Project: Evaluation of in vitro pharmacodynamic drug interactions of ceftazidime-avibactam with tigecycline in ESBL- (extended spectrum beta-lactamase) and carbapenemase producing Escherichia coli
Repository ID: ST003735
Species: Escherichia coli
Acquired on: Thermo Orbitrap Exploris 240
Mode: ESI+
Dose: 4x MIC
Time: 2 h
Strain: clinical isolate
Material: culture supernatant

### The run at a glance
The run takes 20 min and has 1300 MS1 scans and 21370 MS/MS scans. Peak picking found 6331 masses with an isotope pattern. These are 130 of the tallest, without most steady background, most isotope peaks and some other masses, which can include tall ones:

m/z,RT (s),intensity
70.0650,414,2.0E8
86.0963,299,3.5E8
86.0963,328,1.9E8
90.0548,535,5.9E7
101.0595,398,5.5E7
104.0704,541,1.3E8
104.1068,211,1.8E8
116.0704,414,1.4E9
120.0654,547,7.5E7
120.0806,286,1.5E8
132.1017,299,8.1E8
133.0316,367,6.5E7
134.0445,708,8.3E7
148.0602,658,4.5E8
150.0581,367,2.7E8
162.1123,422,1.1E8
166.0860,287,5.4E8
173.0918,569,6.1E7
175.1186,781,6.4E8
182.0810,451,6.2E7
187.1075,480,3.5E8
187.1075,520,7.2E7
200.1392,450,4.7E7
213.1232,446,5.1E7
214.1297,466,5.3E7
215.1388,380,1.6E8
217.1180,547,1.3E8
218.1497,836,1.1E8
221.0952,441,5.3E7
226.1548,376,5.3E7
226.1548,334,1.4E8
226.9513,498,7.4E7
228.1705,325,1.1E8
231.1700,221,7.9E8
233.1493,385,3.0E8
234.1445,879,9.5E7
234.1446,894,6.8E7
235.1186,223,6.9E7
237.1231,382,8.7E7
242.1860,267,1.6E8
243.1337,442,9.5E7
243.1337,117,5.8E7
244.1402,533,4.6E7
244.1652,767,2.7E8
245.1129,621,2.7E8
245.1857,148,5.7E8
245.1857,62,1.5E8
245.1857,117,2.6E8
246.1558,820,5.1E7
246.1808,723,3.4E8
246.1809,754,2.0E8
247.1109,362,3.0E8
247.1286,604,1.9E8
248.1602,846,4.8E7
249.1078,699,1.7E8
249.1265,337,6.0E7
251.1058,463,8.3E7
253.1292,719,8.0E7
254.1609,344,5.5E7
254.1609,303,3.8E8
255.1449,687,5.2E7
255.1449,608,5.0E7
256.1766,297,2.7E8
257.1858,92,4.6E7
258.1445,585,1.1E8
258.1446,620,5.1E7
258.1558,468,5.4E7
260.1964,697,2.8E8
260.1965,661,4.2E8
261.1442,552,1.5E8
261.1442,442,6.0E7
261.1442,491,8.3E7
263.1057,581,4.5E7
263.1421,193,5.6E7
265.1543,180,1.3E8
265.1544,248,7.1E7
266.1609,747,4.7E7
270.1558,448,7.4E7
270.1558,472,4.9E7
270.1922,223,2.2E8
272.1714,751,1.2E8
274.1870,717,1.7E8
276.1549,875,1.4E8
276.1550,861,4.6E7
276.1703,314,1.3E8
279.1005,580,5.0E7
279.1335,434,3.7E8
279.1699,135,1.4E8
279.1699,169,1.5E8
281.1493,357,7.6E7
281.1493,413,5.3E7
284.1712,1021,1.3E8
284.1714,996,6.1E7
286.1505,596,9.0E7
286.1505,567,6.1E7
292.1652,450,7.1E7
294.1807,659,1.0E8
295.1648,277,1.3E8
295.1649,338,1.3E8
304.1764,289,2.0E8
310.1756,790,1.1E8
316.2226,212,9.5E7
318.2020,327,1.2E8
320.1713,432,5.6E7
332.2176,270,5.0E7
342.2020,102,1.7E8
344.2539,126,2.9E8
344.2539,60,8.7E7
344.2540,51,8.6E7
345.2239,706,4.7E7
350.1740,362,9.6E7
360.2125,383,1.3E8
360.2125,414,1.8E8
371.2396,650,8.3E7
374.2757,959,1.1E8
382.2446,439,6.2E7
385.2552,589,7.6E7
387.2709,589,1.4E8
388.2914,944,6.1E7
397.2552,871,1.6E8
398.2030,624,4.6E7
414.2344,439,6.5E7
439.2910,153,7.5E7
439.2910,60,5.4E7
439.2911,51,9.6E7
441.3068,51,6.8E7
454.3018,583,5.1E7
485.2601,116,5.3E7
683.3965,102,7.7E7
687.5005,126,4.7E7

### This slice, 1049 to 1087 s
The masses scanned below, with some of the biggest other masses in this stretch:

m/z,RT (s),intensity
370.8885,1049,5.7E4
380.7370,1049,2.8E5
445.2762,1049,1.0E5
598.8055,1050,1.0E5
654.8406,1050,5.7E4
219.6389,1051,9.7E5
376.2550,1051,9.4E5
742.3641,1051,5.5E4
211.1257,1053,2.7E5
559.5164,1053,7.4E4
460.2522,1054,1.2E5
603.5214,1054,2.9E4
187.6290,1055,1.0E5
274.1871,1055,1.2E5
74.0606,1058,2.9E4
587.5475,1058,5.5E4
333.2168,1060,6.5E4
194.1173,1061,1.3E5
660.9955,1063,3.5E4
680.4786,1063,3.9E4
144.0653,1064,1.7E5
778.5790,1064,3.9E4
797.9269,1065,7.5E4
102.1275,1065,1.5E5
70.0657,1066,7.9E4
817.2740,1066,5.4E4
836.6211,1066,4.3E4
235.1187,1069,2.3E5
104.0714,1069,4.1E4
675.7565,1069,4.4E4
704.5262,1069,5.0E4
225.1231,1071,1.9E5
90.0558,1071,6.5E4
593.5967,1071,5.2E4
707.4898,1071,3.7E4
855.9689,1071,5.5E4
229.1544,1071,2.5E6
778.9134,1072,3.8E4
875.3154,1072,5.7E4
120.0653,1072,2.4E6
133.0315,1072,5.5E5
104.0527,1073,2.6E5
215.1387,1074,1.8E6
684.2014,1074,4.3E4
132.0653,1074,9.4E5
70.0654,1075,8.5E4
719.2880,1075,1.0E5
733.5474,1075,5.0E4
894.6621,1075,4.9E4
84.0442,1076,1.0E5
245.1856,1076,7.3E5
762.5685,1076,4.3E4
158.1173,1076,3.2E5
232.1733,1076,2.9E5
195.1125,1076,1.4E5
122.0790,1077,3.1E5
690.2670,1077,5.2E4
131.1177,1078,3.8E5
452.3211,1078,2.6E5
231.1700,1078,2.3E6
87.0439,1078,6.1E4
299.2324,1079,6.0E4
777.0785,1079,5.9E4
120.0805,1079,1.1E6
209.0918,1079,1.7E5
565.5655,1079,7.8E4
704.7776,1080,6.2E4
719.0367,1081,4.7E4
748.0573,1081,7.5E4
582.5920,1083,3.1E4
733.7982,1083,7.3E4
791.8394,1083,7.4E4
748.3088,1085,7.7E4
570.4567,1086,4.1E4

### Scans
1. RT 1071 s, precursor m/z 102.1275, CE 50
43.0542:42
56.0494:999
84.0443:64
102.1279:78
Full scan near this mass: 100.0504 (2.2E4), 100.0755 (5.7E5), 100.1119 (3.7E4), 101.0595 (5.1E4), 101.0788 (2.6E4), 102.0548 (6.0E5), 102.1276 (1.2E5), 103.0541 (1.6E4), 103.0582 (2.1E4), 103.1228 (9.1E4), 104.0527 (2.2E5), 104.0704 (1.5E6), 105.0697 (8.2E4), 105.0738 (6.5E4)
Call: Composition C6H16N+; not identified further. The spectrum may be mixed.

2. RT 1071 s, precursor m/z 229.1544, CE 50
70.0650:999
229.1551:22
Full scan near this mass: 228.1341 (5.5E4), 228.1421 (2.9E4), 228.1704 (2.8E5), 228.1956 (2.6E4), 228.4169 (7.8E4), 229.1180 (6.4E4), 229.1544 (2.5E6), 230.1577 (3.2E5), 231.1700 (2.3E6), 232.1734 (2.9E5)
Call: Likely formula C11H20N2O3 ([M+H]+, ion C11H21N2O3+).
Ranked candidates for C11H20N2O3 [M+H]+: Pro-ile, CCC(C)C(NC(=O)C1CCCN1)C(=O)O: 15%; something else: 85%
Peak assignments: 70.0650: C4H8N+; 229.1551: precursor

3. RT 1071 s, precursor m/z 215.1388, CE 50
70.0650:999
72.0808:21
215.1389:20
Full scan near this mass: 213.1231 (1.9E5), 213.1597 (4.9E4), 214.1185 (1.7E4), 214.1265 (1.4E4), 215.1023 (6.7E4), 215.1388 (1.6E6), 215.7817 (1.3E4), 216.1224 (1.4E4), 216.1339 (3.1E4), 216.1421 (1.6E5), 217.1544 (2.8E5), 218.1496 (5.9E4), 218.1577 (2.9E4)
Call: Tentatively H-Pro-Val-OH, CC(C)C(NC(=O)C1CCCN1)C(=O)O or a related isomer (C10H18N2O3, [M+H]+). Class: Carboxylic acids and derivatives.
Ranked candidates for C10H18N2O3 [M+H]+: H-Pro-Val-OH, CC(C)C(NC(=O)C1CCCN1)C(=O)O: 36%; something else: 64%
Peak assignments: 70.0650: C4H8N+; 215.1389: precursor

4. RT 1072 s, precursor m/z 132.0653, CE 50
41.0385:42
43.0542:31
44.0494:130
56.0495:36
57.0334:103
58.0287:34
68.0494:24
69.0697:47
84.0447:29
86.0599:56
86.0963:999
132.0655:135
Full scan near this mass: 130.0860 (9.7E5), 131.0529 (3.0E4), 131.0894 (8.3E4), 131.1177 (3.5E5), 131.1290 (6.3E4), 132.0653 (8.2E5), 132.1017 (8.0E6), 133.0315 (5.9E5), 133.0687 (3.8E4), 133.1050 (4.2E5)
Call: Composition C5H10NO3+; not identified further. Much of the strong signal is not assigned to this ion. The spectrum may be mixed.

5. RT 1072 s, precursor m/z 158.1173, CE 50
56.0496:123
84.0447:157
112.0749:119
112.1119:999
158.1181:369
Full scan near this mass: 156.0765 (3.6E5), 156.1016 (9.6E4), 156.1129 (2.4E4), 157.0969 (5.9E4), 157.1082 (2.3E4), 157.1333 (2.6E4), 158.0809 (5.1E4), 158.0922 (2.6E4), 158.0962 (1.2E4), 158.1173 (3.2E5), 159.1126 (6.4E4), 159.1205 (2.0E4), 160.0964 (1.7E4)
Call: Likely formula C8H15NO2 ([M+H]+, ion C8H16NO2+). Class: Carboxylic acids and derivatives.
Peak assignments: 56.0496: C3H6N+; 84.0447: C4H6NO+ loss of C4H10O; 112.0749: C6H10NO+ loss of C2H6O; 112.1119: C7H14N+ loss of CH2O2; 158.1181: precursor

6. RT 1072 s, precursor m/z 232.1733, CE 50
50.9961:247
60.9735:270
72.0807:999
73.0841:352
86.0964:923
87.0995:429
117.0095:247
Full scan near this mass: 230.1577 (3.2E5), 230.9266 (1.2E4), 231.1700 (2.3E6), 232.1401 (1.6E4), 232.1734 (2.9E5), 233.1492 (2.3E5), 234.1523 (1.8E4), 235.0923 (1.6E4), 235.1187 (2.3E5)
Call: Tentatively ValylIsoleucine, CCC(C)C(NC(=O)C(N)C(C)C)C(=O)O or a related isomer (C11H22N2O3, [M+H]+). Class: Carboxylic acids and derivatives. The selected precursor is its M+1 isotope peak.

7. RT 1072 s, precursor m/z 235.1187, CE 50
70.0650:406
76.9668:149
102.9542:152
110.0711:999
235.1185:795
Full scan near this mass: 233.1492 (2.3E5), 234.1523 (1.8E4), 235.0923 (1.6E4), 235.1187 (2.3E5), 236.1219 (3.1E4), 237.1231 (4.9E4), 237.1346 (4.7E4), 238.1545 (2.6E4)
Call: Likely Cyclo(his-pro), O=C1C(Cc2cnc[nH]2)N=C(O)C2CCCN12 (C11H14N4O2, [M+H]+). Class: Carboxylic acids and derivatives.
Ranked candidates for C11H14N4O2 [M+H]+: Cyclo(his-pro), O=C1C(Cc2cnc[nH]2)N=C(O)C2CCCN12: 90%; something else: 10%
Peak assignments: 70.0650: C4H8N+ pyrrolinium (proline/pyrrolidine immonium); 110.0711: C5H8N3+ histidine immonium; 235.1185: precursor

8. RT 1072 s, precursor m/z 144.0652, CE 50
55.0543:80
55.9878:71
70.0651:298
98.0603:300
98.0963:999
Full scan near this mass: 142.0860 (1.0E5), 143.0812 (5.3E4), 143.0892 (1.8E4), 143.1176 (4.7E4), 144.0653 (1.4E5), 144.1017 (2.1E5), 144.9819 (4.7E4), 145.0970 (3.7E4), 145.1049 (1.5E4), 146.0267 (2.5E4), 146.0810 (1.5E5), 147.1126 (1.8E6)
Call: Likely formula C6H9NO3 ([M+H]+, ion C6H10NO3+). Much of the strong signal is not assigned to this ion. The spectrum may be mixed.

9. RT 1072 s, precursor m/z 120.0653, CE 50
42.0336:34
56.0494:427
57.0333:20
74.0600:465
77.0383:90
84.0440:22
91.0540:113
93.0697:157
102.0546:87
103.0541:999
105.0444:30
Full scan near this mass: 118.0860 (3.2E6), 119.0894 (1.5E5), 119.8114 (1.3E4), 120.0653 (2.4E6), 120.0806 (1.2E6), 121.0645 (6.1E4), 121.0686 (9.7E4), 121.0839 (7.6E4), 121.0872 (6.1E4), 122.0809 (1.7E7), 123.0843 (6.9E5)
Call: Composition C4H10NO3+; not identified further.

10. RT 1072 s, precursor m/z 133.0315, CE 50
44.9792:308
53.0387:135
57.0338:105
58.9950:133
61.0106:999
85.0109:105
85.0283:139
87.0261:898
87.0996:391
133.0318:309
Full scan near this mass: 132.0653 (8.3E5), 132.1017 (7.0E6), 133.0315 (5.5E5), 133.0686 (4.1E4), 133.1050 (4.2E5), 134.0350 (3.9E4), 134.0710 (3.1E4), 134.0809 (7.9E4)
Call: Likely formula C5H8O2S ([M+H]+, ion C5H9O2S+).
Ranked candidates for C5H8O2S [M+H]+: 3-methylsulfanyloxolan-2-one, CSC1CCOC1=O: 19%; something else: 81%
Peak assignments: 44.9792: CHS+ loss of C4H8O2; 53.0387: C4H5+ loss of CH4O2S; 57.0338: C3H5O+ loss of C2H4OS; 58.9950: C2H3S+ loss of C3H6O2; 61.0106: C2H5S+ loss of C3H4O2; 85.0109: C4H5S+ loss of CH4O2; 85.0283: C4H5O2+ loss of CH4S; 87.0261: C4H7S+ loss of CH2O2; 133.0318: precursor

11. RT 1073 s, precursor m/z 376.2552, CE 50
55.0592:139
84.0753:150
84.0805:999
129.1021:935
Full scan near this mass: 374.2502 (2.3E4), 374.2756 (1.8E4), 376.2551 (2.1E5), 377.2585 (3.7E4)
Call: Tentatively Lys-Lys-Thr, CC(O)C(NC(=O)C(CCCCN)NC(=O)C(N)CCCCN)C(=O)O or a related isomer (C16H33N5O5, [M+H]+). This scan alone may not settle the call.
Ranked candidates for C16H33N5O5 [M+H]+: Lys-Lys-Thr, CC(O)C(NC(=O)C(CCCCN)NC(=O)C(N)CCCCN)C(=O)O: 29%; threonyllysyllysine, CC(O)C(N)C(=O)NC(CCCCN)C(=O)NC(CCCCN)C(=O)O: 7%; lysylthreonyllysine, CC(O)C(NC(=O)C(N)CCCCN)C(=O)NC(CCCCN)C(=O)O: 5%; something else: 59%
Peak assignments: 84.0805: C5H10N+; 129.1021: C6H13N2O+

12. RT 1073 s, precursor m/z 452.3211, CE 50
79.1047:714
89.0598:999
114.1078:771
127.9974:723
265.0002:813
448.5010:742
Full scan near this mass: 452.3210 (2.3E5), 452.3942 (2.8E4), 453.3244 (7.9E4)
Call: Composition C22H46NO8+; not identified further. This scan alone may not settle the call. Much of the strong signal is not assigned to this ion.

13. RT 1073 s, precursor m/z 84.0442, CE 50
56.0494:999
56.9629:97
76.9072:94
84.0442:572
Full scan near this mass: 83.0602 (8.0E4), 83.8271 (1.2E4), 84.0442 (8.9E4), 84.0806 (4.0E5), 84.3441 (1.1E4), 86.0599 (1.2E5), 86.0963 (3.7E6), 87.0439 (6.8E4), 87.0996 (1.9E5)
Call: Likely formula C4H5NO ([M+H]+, ion C4H6NO+). The spectrum may be mixed.
Peak assignments: 56.0494: C3H6N+ loss of CO; 84.0442: precursor

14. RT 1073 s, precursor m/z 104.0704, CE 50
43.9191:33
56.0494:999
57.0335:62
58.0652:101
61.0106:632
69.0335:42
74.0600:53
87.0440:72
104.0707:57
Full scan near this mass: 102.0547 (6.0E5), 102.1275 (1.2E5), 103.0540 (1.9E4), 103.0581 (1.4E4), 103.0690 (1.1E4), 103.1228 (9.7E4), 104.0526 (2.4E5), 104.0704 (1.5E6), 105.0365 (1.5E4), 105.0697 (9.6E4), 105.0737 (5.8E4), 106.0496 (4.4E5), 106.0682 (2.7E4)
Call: Likely formula C4H9NO2 ([M+H]+, ion C4H10NO2+).
Ranked candidates for C4H9NO2 [M+H]+: (3-aminooxetan-3-yl)methanol, NC1(CO)COC1: 11%; something else: 89%
Peak assignments: 56.0494: C3H6N+ loss of CH4O2; 57.0335: C3H5O+ loss of CH5NO; 58.0652: C3H8N+ loss of CH2O2; 69.0335: C4H5O+ loss of H2O + NH3; 74.0600: C3H8NO+ loss of CH2O; 87.0440: C4H7O2+ loss of NH3; 104.0707: precursor

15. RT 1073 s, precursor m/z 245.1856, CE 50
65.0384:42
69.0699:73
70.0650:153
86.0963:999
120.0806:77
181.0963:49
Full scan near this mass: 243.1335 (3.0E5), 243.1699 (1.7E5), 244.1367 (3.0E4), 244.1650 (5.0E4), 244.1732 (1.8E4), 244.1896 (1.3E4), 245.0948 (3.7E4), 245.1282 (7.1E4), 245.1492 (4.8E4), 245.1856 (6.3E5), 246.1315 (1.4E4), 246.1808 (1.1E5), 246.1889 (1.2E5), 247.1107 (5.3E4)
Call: Tentatively H-Leu-Ile-OH, CCC(C)C(NC(=O)C(N)CC(C)C)C(=O)O or a related isomer (C12H24N2O3, [M+H]+). Class: Carboxylic acids and derivatives.
Peak assignments: 65.0384: C5H5+; 69.0699: C5H9+; 70.0650: C4H8N+; 86.0963: C5H12N+; 120.0806: C8H10N+

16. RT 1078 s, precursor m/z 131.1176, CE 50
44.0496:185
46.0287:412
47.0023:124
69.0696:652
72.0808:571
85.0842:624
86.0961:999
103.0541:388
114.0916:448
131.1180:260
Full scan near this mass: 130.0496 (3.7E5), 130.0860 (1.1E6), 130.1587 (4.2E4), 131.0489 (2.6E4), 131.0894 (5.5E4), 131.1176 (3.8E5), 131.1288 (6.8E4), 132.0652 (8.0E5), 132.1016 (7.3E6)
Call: Likely formula C6H14N2O ([M+H]+, ion C6H15N2O+). Class: Carboxylic acids and derivatives.
Ranked candidates for C6H14N2O [M+H]+: N-(5-aminopentyl)formamide, NCCCCCNC=O: 45%; something else: 55%
Peak assignments: 44.0496: C2H6N+ loss of C4H9NO; 46.0287: CH4NO+ loss of C5H11N; 69.0696: C5H9+ loss of CH6N2O; 72.0808: C4H10N+ loss of C2H5NO; 86.0961: C5H12N+ loss of CH3NO; 114.0916: C6H12NO+ loss of NH3; 131.1180: precursor

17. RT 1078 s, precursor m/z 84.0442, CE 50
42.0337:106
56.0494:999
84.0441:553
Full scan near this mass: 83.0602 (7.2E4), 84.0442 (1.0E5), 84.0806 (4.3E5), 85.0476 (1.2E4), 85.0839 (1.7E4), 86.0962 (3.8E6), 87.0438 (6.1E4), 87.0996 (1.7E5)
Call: Composition C4H6NO+; not identified further. May be an in-source fragment.
Peak assignments: 42.0337: C2H4N+ loss of C2H2O; 56.0494: C3H6N+ loss of CO; 84.0441: precursor

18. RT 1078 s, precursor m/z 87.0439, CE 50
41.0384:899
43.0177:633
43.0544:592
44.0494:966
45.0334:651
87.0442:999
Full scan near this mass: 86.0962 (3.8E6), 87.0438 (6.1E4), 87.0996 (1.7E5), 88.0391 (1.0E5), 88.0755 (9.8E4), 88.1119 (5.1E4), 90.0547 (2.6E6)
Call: Tentative composition C4H7O2+. The spectrum may be mixed.
Peak assignments: 41.0384: C3H5+ loss of CH2O2; 43.0177: C2H3O+ loss of C2H4O; 43.0544: C3H7+ loss of CO2; 45.0334: C2H5O+ loss of C2H2O; 87.0442: precursor

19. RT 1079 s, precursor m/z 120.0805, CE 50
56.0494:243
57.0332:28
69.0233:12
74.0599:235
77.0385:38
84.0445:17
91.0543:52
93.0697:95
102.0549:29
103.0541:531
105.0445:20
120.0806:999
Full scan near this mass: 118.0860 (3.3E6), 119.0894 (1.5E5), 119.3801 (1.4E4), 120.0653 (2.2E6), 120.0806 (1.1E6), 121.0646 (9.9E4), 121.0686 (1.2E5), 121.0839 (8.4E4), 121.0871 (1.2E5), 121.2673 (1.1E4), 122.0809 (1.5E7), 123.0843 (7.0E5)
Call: Composition C8H10N+; not identified further. May be an in-source fragment.
Peak assignments: 56.0494: C3H6N+ loss of C5H4; 77.0385: C6H5+ loss of C2H5N; 91.0543: C7H7+ loss of CH3N; 93.0697: C7H9+ loss of HCN; 103.0541: C8H7+ loss of NH3; 120.0806: precursor

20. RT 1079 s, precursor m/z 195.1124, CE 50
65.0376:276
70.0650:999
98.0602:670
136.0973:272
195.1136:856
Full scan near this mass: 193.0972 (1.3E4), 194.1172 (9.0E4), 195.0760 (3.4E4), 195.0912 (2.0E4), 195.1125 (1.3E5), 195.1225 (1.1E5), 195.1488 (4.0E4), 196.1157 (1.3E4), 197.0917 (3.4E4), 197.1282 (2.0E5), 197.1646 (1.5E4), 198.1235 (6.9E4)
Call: Composition C10H15N2O2+; not identified further.
Peak assignments: 65.0376: C5H5+; 70.0650: C4H8N+; 98.0602: C5H8NO+ loss of C5H7NO; 195.1136: precursor

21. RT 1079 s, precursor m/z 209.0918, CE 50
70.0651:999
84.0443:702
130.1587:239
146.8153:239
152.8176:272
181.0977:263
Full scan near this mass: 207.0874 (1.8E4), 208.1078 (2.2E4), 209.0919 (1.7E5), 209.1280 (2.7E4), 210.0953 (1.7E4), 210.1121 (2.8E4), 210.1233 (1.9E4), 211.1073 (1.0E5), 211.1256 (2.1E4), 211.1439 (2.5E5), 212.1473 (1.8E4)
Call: Composition C10H13N2O3+; not identified further.
Ranked candidates: 1,7-diazatricyclo[7.3.0.03,7]dodecane-2,6,8-trione, O=C1C2CCC(=O)N2C(=O)C2CCCN12 as [M+H]+: 21%; Cyclo(Pro-Glu), O=C(O)CCC1NC(=O)C2CCCN2C1=O as [M+H-H2O]+: 10%; PyroGlu-Pro, O=C1CCC(C(=O)N2CCCC2C(=O)O)N1 as [M+H-H2O]+: 6%; something else: 63%
Peak assignments: 70.0651: C4H8N+; 84.0443: C4H6NO+; 181.0977: C9H13N2O2+ loss of CO

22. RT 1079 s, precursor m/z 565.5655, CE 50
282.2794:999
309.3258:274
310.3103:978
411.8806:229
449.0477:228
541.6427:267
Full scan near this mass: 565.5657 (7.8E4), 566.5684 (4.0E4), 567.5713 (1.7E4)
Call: Likely formula C36H72N2O2 ([M+H]+, ion C36H73N2O2+).
Peak assignments: 282.2794: C18H36NO+; 309.3258: C20H41N2+; 310.3103: C20H40NO+

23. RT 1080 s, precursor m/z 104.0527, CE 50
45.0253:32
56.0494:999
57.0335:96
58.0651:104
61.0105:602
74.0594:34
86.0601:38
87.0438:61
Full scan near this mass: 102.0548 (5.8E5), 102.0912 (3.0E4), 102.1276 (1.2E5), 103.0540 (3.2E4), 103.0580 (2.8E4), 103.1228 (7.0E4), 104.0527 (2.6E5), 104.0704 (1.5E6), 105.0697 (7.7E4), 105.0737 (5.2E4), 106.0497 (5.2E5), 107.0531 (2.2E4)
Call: Composition C4H10NS+; not identified further. May be an in-source fragment.
Peak assignments: 56.0494: C3H6N+ loss of CH4S; 58.0651: C3H8N+ loss of CH2S; 61.0105: C2H5S+ loss of C2H5N

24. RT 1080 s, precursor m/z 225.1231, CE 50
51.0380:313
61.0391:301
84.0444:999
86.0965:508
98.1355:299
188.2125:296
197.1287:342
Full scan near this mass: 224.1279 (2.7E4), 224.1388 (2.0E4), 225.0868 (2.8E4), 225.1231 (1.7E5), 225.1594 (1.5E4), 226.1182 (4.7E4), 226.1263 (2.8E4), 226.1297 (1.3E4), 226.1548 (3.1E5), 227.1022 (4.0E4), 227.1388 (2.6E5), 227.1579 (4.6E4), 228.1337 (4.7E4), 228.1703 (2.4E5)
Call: Composition C11H17N2O3+; not identified further.
Peak assignments: 84.0444: C4H6NO+; 86.0965: C5H12N+; 197.1287: C10H17N2O2+ loss of CO

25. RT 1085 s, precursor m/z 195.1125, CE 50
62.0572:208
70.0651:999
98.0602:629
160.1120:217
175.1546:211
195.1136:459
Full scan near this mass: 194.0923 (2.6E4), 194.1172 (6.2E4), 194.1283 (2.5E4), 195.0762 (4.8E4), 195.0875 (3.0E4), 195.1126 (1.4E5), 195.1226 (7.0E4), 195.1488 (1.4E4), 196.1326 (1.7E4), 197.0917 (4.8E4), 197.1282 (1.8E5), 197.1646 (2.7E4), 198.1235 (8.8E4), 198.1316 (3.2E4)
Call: Composition C10H15N2O2+; not identified further.
Peak assignments: 70.0651: C4H8N+; 98.0602: C5H8NO+ loss of C5H7NO; 195.1136: precursor

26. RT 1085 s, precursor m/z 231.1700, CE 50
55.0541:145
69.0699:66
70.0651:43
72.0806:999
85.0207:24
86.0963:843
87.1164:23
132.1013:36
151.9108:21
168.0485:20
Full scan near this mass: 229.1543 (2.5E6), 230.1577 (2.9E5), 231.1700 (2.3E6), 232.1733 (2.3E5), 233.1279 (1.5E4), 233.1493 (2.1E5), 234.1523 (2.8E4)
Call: ValylIsoleucine, C11H22N2O3, [M+H]+, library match (level 2). SMILES CCC(C)C(NC(=O)C(N)C(C)C)C(=O)O Stereochemistry is not determined. (Carboxylic acids and derivatives).
Peak assignments: 55.0541: C4H7+; 70.0651: C4H8N+; 72.0806: C4H10N+; 86.0963: C5H12N+; 132.1013: C6H14NO2+ loss of C5H9NO

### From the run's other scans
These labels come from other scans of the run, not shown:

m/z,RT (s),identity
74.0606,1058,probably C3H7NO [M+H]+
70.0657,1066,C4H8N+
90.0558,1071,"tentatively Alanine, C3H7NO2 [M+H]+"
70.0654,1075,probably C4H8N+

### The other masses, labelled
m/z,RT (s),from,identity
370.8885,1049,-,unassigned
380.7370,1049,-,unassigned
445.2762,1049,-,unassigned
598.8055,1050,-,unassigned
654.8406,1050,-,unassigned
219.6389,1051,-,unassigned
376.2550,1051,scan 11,"tentatively Lys-Lys-Thr or an isomer, C16H33N5O5 [M+H]+"
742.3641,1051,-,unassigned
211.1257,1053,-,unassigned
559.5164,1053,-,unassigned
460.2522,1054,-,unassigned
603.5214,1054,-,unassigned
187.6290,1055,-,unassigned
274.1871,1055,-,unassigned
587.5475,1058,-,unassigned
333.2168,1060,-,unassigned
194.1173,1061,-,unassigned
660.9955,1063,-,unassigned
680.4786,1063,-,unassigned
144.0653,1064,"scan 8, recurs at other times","probably C6H9NO3 [M+H]+ (the spectrum may be mixed) (perhaps background, or a peak's tail)"
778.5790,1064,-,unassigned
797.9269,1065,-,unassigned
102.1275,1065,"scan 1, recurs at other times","probably C6H16N+ (the spectrum may be mixed) (perhaps background, or a peak's tail)"
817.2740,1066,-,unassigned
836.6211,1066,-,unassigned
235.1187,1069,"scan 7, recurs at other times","likely Cyclo(his-pro), C11H14N4O2 [M+H]+ (perhaps background, or a peak's tail)"
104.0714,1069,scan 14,probably C4H9NO2 [M+H]+
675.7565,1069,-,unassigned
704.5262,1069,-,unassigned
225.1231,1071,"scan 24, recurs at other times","C11H17N2O3+ (perhaps background, or a peak's tail)"
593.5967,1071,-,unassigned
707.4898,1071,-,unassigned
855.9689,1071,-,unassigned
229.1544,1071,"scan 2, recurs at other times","probably C11H20N2O3 [M+H]+ (perhaps background, or a peak's tail)"
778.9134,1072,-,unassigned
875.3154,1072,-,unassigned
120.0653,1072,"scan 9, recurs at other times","probably C4H10NO3+ (perhaps background, or a peak's tail)"
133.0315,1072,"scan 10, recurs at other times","probably C5H8O2S [M+H]+ (perhaps background, or a peak's tail)"
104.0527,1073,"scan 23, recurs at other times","C4H10NS+ (perhaps background, or a peak's tail)"
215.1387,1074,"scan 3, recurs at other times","tentatively H-Pro-Val-OH or an isomer, C10H18N2O3 [M+H]+ (perhaps background, or a peak's tail)"
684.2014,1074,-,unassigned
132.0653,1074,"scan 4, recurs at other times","probably C5H10NO3+ (the spectrum may be mixed) (perhaps background, or a peak's tail)"
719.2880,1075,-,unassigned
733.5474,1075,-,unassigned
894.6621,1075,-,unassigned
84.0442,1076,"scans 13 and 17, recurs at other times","probably C4H5NO [M+H]+ (the spectrum may be mixed) (perhaps background, or a peak's tail)"
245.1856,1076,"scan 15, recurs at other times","tentatively H-Leu-Ile-OH or an isomer, C12H24N2O3 [M+H]+ (perhaps background, or a peak's tail)"
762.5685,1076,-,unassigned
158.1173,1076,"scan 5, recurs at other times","probably C8H15NO2 [M+H]+ (perhaps background, or a peak's tail)"
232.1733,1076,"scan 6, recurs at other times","perhaps an isotope peak of C11H23N2O3+ (perhaps background, or a peak's tail)"
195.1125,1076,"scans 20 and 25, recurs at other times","C10H15N2O2+ (perhaps background, or a peak's tail)"
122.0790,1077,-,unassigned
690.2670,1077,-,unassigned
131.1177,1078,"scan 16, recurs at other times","probably C6H14N2O [M+H]+ (perhaps background, or a peak's tail)"
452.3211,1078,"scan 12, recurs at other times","probably C22H46NO8+ (the spectrum may be mixed) (perhaps background, or a peak's tail)"
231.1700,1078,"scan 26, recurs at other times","putatively ValylIsoleucine or an isomer, C11H22N2O3 [M+H]+ (perhaps background, or a peak's tail)"
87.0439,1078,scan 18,tentatively C4H7O2+ (the spectrum may be mixed)
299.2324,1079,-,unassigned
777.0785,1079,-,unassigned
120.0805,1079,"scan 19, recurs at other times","C8H10N+ (perhaps background, or a peak's tail)"
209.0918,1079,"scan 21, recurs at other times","C10H13N2O3+ (perhaps background, or a peak's tail)"
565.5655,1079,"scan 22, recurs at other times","probably C36H72N2O2 [M+H]+ (perhaps background, or a peak's tail)"
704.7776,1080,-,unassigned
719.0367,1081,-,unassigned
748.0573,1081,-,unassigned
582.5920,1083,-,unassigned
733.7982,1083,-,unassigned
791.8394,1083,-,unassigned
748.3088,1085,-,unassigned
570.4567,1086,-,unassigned